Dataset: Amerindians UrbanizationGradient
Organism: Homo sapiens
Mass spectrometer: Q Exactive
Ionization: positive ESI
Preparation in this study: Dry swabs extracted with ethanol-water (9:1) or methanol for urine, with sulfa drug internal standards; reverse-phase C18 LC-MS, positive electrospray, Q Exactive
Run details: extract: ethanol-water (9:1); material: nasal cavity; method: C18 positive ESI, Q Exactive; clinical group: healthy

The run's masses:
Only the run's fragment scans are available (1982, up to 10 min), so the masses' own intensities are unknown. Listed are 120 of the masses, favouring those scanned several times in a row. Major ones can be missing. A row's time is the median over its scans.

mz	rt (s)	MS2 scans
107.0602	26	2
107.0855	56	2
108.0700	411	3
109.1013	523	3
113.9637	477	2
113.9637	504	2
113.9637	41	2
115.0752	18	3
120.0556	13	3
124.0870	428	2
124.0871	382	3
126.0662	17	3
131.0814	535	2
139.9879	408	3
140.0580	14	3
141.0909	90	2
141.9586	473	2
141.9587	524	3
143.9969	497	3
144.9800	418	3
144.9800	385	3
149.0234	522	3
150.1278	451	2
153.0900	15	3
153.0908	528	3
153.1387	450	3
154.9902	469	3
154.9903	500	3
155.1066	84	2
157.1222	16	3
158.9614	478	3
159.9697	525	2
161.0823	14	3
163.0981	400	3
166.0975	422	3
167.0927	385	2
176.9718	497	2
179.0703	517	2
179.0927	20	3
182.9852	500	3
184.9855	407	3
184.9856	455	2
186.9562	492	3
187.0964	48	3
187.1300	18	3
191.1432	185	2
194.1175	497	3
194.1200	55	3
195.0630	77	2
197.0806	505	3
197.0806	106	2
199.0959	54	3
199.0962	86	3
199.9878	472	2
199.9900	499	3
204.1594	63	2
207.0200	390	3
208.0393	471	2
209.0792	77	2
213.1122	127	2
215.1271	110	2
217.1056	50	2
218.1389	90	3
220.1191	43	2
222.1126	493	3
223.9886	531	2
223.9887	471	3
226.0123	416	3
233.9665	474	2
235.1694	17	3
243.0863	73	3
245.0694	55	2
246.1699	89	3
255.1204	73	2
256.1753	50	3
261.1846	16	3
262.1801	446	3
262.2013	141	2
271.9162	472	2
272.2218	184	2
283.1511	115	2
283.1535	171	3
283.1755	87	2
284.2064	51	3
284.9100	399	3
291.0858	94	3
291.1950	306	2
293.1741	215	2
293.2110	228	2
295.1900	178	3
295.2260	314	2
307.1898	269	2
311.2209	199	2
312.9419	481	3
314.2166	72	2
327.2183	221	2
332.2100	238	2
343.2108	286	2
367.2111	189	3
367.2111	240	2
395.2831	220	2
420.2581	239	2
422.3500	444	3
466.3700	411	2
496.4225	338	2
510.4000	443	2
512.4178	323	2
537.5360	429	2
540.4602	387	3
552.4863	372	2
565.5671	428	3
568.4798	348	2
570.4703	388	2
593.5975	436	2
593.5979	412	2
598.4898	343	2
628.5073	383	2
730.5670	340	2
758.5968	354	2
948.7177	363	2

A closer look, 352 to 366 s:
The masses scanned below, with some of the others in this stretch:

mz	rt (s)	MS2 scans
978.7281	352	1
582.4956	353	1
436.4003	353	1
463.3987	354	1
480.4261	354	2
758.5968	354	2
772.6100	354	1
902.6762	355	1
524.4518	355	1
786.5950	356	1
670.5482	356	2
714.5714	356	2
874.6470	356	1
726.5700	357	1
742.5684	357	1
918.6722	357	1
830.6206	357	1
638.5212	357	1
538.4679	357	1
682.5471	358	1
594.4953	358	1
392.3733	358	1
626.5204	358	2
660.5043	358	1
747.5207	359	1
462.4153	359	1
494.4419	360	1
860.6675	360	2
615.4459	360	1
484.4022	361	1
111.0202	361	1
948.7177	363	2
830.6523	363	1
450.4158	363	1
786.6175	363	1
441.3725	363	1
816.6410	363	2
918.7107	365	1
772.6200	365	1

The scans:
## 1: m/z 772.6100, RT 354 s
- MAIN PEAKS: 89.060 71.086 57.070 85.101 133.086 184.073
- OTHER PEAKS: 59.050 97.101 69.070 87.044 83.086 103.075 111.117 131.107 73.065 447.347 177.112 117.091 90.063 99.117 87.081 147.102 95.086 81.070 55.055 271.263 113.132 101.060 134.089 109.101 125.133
Fragments with one fitting formula: 147.102 C7H15O3+, 133.086 C6H13O3+, 131.107 C7H15O2+, 117.091 C6H13O2+, 113.132 C8H17+, 111.117 C8H15+, 103.075 C5H11O2+, 101.060 C5H9O2+, 99.117 C7H15+, 97.101 C7H13+, 95.086 C7H11+, 89.060 C4H9O2+, 87.081 C5H11O+, 87.044 C4H7O2+, 85.101 C6H13+, 83.086 C6H11+, 81.070 C6H9+, 73.065 C4H9O+, 71.086 C5H11+, 69.070 C5H9+, 59.050 C3H7O+, 57.070 C4H9+, 55.055 C4H7+. Commonly read as 133.086 (polyethylene glycol unit), 89.060 (polyethylene glycol unit), though other structures fit.

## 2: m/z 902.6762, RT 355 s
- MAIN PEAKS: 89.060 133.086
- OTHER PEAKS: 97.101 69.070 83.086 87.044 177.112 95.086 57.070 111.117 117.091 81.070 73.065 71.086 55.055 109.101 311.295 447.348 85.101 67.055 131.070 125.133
Likely formula C46H92O15 ([M+NH4]+, ion C46H96NO15+).
Fragment ions:
- 55.055 C4H7+
- 57.070 C4H9+
- 67.055 C5H7+
- 69.070 C5H9+
- 71.086 C5H11+
- 73.065 C4H9O+
- 81.070 C6H9+
- 83.086 C6H11+
- 85.101 C6H13+
- 87.044 C4H7O2+
- 89.060 C4H9O2+
- 95.086 C7H11+
- 97.101 C7H13+
- 109.101 C8H13+
- 111.117 C8H15+
- 117.091 C6H13O2+
- 125.133 C9H17+
- 131.070 C6H11O3+
- 133.086 C6H13O3+
- 177.112 C8H17O4+
- 311.295 C20H39O2+
- 447.348 C28H47O4+
Possible structures for C46H92O15 [M+NH4]+ (probability):
- CCCCCCCCC=CCCCCCCCCOCCOCCOCCOCCOCCOCCOCCOCCOCCOCCOCCOCCOCCOCCO (in silico): 0.07
- CCCCCCCCCCCCCCCCCCCC(=O)OCCOCCOCCOCCOCCOCCOCCOCCOCCOCCOCCOCCOCCO: 0.06
- other: 0.87

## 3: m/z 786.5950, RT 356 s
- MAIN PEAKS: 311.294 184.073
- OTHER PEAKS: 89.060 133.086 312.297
Fragments with one fitting formula: 133.086 C6H13O3+, 89.060 C4H9O2+. Commonly read as 89.060 (polyethylene glycol unit), though other structures fit.

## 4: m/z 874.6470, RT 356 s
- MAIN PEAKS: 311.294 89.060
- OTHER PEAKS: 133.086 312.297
Likely formula C44H88O15 ([M+NH4]+, ion C44H92NO15+).
Fragment ions:
- 89.060 C4H9O2+
- 133.086 C6H13O3+
- 311.294 C20H39O2+
Possible structures for C44H88O15 [M+NH4]+ (probability):
- CCCCCCCCCCCCCCCCCC(=O)OCCOCCOCCOCCOCCOCCOCCOCCOCCOCCOCCOCCOCCO (in silico): 0.22
- other: 0.78

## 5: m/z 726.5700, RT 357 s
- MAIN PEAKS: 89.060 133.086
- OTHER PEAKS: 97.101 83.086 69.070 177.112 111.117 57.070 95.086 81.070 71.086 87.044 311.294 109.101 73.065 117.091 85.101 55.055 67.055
Tentatively CCCCCCCCC=CCCCCCCCCOCCOCCOCCOCCOCCOCCOCCOCCOCCOCCO or a related isomer (C38H76O11, [M+NH4]+).
Fragment ions:
- 55.055 C4H7+
- 57.070 C4H9+
- 67.055 C5H7+
- 69.070 C5H9+
- 71.086 C5H11+
- 73.065 C4H9O+
- 81.070 C6H9+
- 83.086 C6H11+
- 85.101 C6H13+
- 87.044 C4H7O2+
- 95.086 C7H11+
- 97.101 C7H13+
- 109.101 C8H13+
- 111.117 C8H15+
- 117.091 C6H13O2+
- 311.294 C20H39O2+

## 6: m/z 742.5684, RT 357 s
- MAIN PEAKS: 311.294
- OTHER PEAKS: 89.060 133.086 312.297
Tentatively CCCCCCCCCCCCCCCCCC(=O)OCCOCCOCCOCCOCCOCCOCCOCCOCCOCCO or a related isomer (C38H76O12, [M+NH4]+).
Fragment ions:
- 89.060 C4H9O2+
- 133.086 C6H13O3+
- 311.294 C20H39O2+

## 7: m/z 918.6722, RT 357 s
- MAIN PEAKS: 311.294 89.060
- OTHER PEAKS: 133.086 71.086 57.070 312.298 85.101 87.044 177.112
Tentatively CCCCCCCCCCCCCCCCCC(=O)OCCOCCOCCOCCOCCOCCOCCOCCOCCOCCOCCOCCOCCOCCO or a related isomer (C46H92O16, [M+NH4]+).
Fragment ions:
- 57.070 C4H9+
- 71.086 C5H11+
- 85.101 C6H13+
- 87.044 C4H7O2+
- 89.060 C4H9O2+
- 133.086 C6H13O3+
- 177.112 C8H17O4+
- 311.294 C20H39O2+

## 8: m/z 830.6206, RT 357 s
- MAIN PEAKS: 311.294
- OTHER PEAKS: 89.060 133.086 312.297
[M+NH4]+ of C42H84O14; probably CCCCCCCCCCCCCCCCCC(=O)OCCOCCOCCOCCOCCOCCOCCOCCOCCOCCOCCOCCO or a near isomer. Class: Fatty Acyls.
Fragment ions:
- 89.060 C4H9O2+
- 133.086 C6H13O3+
- 311.294 C20H39O2+

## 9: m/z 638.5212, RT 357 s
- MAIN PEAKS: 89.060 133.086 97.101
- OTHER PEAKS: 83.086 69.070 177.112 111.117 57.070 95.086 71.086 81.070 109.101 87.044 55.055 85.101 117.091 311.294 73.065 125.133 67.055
Tentatively CCCCCCCCC=CCCCCCCCCOCCOCCOCCOCCOCCOCCOCCOCCO or a related isomer (C34H68O9, [M+NH4]+). Class: Organooxygen compounds.
Fragment ions:
- 55.055 C4H7+
- 57.070 C4H9+
- 67.055 C5H7+
- 69.070 C5H9+
- 71.086 C5H11+
- 73.065 C4H9O+
- 81.070 C6H9+
- 83.086 C6H11+
- 85.101 C6H13+
- 87.044 C4H7O2+
- 95.086 C7H11+
- 97.101 C7H13+
- 109.101 C8H13+
- 111.117 C8H15+
- 117.091 C6H13O2+
- 125.133 C9H17+
- 311.294 C20H39O2+

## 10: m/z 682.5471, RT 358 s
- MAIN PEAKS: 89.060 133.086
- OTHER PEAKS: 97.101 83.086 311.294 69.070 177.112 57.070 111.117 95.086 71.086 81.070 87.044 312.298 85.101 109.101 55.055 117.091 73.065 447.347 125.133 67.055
Tentatively CCCCCCCCC=CCCCCCCCCOCCOCCOCCOCCOCCOCCOCCOCCOCCO or a related isomer (C36H72O10, [M+NH4]+).
Fragment ions:
- 55.055 C4H7+
- 57.070 C4H9+
- 67.055 C5H7+
- 69.070 C5H9+
- 71.086 C5H11+
- 73.065 C4H9O+
- 81.070 C6H9+
- 83.086 C6H11+
- 85.101 C6H13+
- 87.044 C4H7O2+
- 95.086 C7H11+
- 97.101 C7H13+
- 109.101 C8H13+
- 111.117 C8H15+
- 117.091 C6H13O2+
- 125.133 C9H17+
- 311.294 C20H39O2+

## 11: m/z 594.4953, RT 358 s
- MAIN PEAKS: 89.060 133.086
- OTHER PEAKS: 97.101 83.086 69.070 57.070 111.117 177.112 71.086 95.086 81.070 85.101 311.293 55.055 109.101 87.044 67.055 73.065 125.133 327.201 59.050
Tentatively CCCCCCCCC=CCCCCCCCCOCCOCCOCCOCCOCCOCCOCCO or a related isomer (C32H64O8, [M+NH4]+).
Fragment ions:
- 55.055 C4H7+
- 57.070 C4H9+
- 59.050 C3H7O+
- 67.055 C5H7+
- 69.070 C5H9+
- 71.086 C5H11+
- 73.065 C4H9O+
- 81.070 C6H9+
- 83.086 C6H11+
- 85.101 C6H13+
- 87.044 C4H7O2+
- 95.086 C7H11+
- 97.101 C7H13+
- 109.101 C8H13+
- 111.117 C8H15+
- 125.133 C9H17+
- 311.293 C20H39O2+
- 327.201 C14H31O8+

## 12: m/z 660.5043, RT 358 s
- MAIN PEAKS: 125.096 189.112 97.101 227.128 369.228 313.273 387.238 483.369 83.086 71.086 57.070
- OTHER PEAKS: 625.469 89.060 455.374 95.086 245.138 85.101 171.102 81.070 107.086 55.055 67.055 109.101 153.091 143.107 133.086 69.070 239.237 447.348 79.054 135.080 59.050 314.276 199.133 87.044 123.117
Ion formula probably C36H70NO9+.
Fragment ions:
- 55.055 C4H7+
- 57.070 C4H9+
- 59.050 C3H7O+
- 67.055 C5H7+
- 69.070 C5H9+
- 71.086 C5H11+
- 79.054 C6H7+
- 81.070 C6H9+
- 83.086 C6H11+
- 85.101 C6H13+
- 87.044 C4H7O2+
- 95.086 C7H11+
- 97.101 C7H13+
- 107.086 C8H11+
- 109.101 C8H13+
- 123.117 C9H15+
- 135.080 C9H11O+
- 143.107 C8H15O2+
- 153.091 C9H13O2+
- 171.102 C9H15O3+
- 189.112 C9H17O4+
- 199.133 C11H19O3+
- 227.128 C12H19O4+
- 239.237 C16H31O+
- 245.138 C12H21O5+
- 313.273 C19H37O3+
- 387.238 C20H35O7+
- 455.374 C27H51O5+
- 483.369 C28H51O6+
- 625.469 C36H65O8+ (H2O + NH3 lost)

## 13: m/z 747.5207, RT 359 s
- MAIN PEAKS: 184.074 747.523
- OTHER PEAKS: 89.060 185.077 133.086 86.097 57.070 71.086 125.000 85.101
Fragments with one fitting formula: 133.086 C6H13O3+, 89.060 C4H9O2+, 86.097 C5H12N+, 85.101 C6H13+, 71.086 C5H11+, 57.070 C4H9+. Commonly read as 89.060 (polyethylene glycol unit), though other structures fit.

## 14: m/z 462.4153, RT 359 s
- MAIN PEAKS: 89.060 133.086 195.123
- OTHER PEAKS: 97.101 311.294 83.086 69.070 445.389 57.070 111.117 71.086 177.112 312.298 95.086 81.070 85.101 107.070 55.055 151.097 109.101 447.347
Tentatively 2-[2-[2-(2-octadec-9-enoxyethoxy)ethoxy]ethoxy]ethanol, CCCCCCCCC=CCCCCCCCCOCCOCCOCCOCCO or a related isomer (C26H52O5, [M+NH4]+).
Fragment ions:
- 55.055 C4H7+
- 57.070 C4H9+
- 69.070 C5H9+
- 71.086 C5H11+
- 81.070 C6H9+
- 83.086 C6H11+
- 85.101 C6H13+
- 95.086 C7H11+
- 97.101 C7H13+
- 107.070 C4H11O3+
- 109.101 C8H13+
- 111.117 C8H15+
- 151.097 C6H15O4+
- 195.123 C8H19O5+
- 445.389 C26H53O5+ (NH3 lost)

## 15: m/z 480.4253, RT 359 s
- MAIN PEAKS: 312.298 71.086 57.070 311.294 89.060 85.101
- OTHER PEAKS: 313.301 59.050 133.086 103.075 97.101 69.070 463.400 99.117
The ion is C26H58NO6+. Class: Organooxygen compounds. A better scan would help confirm this.
Fragment ions:
- 57.070 C4H9+
- 59.050 C3H7O+
- 69.070 C5H9+
- 71.086 C5H11+
- 85.101 C6H13+
- 97.101 C7H13+
- 99.117 C7H15+
- 103.075 C5H11O2+
- 463.400 C26H55O6+ (NH3 lost)

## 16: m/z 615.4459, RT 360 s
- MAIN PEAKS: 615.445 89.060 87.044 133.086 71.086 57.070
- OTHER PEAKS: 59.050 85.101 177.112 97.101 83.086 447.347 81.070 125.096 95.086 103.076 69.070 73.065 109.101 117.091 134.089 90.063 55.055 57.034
Tentative formulas, best first: C34H63O9+ 0.74. If right, neutral C34H62O9, [M+H]+. Under C34H63O9+: fragments: 117.091 C6H13O2+, 109.101 C8H13+, 103.076 C5H11O2+, 97.101 C7H13+, 95.086 C7H11+, 87.044 C4H7O2+, 85.101 C6H13+, 83.086 C6H11+, 81.070 C6H9+, 73.065 C4H9O+, 71.086 C5H11+, 69.070 C5H9+, 59.050 C3H7O+, 57.070 C4H9+, 57.034 C3H5O+, 55.055 C4H7+.

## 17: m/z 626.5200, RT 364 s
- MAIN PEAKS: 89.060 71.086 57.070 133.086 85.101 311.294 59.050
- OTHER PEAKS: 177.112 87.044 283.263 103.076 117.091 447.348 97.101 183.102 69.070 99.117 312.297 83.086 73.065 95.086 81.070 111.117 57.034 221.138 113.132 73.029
Tentatively CCCCCCCCCCCCCCCCCOCCOCCOCCOCCOCCOCCOCCOCCO or a related isomer (C33H68O9, [M+NH4]+).
Fragment ions:
- 57.034 C3H5O+
- 57.070 C4H9+
- 59.050 C3H7O+
- 69.070 C5H9+
- 71.086 C5H11+
- 73.029 C3H5O2+
- 73.065 C4H9O+
- 81.070 C6H9+
- 83.086 C6H11+
- 85.101 C6H13+
- 87.044 C4H7O2+
- 95.086 C7H11+
- 97.101 C7H13+
- 99.117 C7H15+
- 103.076 C5H11O2+
- 111.117 C8H15+
- 113.132 C8H17+
- 117.091 C6H13O2+
- 183.102 C10H15O3+
- 283.263 C18H35O2+
- 311.294 C20H39O2+
Possible structures for C33H68O9 [M+NH4]+ (probability):
- CCCCCCCCCCCCCCCCCOCCOCCOCCOCCOCCOCCOCCOCCO: 0.39
- CCCCCCCCCCCCCCCOCC(C)OCC(C)OCCOCCOCCOCCOCCOCCO: 0.07
- other: 0.54

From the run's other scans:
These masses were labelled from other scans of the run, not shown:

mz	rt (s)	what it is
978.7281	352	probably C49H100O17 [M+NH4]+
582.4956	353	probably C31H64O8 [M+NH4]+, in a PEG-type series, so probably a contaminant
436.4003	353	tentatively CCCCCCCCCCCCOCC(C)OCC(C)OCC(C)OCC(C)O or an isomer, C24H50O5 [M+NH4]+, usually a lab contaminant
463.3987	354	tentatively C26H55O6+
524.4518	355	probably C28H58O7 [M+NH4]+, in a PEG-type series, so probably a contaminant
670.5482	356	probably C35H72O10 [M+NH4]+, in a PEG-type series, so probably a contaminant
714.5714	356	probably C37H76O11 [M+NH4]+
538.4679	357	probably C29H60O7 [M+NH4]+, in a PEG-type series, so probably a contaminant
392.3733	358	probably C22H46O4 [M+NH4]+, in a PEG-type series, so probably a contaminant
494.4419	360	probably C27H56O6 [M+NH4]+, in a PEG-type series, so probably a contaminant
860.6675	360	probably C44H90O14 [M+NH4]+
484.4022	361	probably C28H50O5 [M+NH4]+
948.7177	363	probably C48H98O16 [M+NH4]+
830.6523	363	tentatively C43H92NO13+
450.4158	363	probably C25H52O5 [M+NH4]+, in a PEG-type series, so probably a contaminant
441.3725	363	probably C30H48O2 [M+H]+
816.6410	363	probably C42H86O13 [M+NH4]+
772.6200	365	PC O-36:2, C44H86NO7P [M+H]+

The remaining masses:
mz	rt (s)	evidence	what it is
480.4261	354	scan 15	probably C26H58NO6+, in a PEG-type series, so probably a contaminant
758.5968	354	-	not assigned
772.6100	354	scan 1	not assigned
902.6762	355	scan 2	probably C46H92O15 [M+NH4]+
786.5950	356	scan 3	not assigned
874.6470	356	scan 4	probably C44H88O15 [M+NH4]+
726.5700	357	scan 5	tentatively CCCCCCCCC=CCCCCCCCCOCCOCCOCCOCCOCCOCCOCCOCCOCCOCCO or an isomer, C38H76O11 [M+NH4]+, usually a lab contaminant
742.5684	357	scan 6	tentatively CCCCCCCCCCCCCCCCCC(=O)OCCOCCOCCOCCOCCOCCOCCOCCOCCOCCO or an isomer, C38H76O12 [M+NH4]+, usually a lab contaminant
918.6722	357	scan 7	tentatively CCCCCCCCCCCCCCCCCC(=O)OCCOCCOCCOCCOCCOCCOCCOCCOCCOCCOCCOCCOCCOCCO or an isomer, C46H92O16 [M+NH4]+, usually a lab contaminant
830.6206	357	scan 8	likely CCCCCCCCCCCCCCCCCC(=O)OCCOCCOCCOCCOCCOCCOCCOCCOCCOCCOCCOCCO or an isomer, C42H84O14 [M+NH4]+, usually a lab contaminant
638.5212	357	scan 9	tentatively CCCCCCCCC=CCCCCCCCCOCCOCCOCCOCCOCCOCCOCCOCCO or an isomer, C34H68O9 [M+NH4]+, usually a lab contaminant
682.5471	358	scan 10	tentatively CCCCCCCCC=CCCCCCCCCOCCOCCOCCOCCOCCOCCOCCOCCOCCO or an isomer, C36H72O10 [M+NH4]+, usually a lab contaminant
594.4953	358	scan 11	tentatively CCCCCCCCC=CCCCCCCCCOCCOCCOCCOCCOCCOCCOCCO or an isomer, C32H64O8 [M+NH4]+, usually a lab contaminant
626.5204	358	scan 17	tentatively CCCCCCCCCCCCCCCCCOCCOCCOCCOCCOCCOCCOCCOCCO or an isomer, C33H68O9 [M+NH4]+, usually a lab contaminant
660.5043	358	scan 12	tentatively C36H70NO9+
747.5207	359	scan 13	not assigned
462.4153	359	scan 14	tentatively 2-[2-[2-(2-octadec-9-enoxyethoxy)ethoxy]ethoxy]ethanol or an isomer, C26H52O5 [M+NH4]+, usually a lab contaminant
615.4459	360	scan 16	not assigned
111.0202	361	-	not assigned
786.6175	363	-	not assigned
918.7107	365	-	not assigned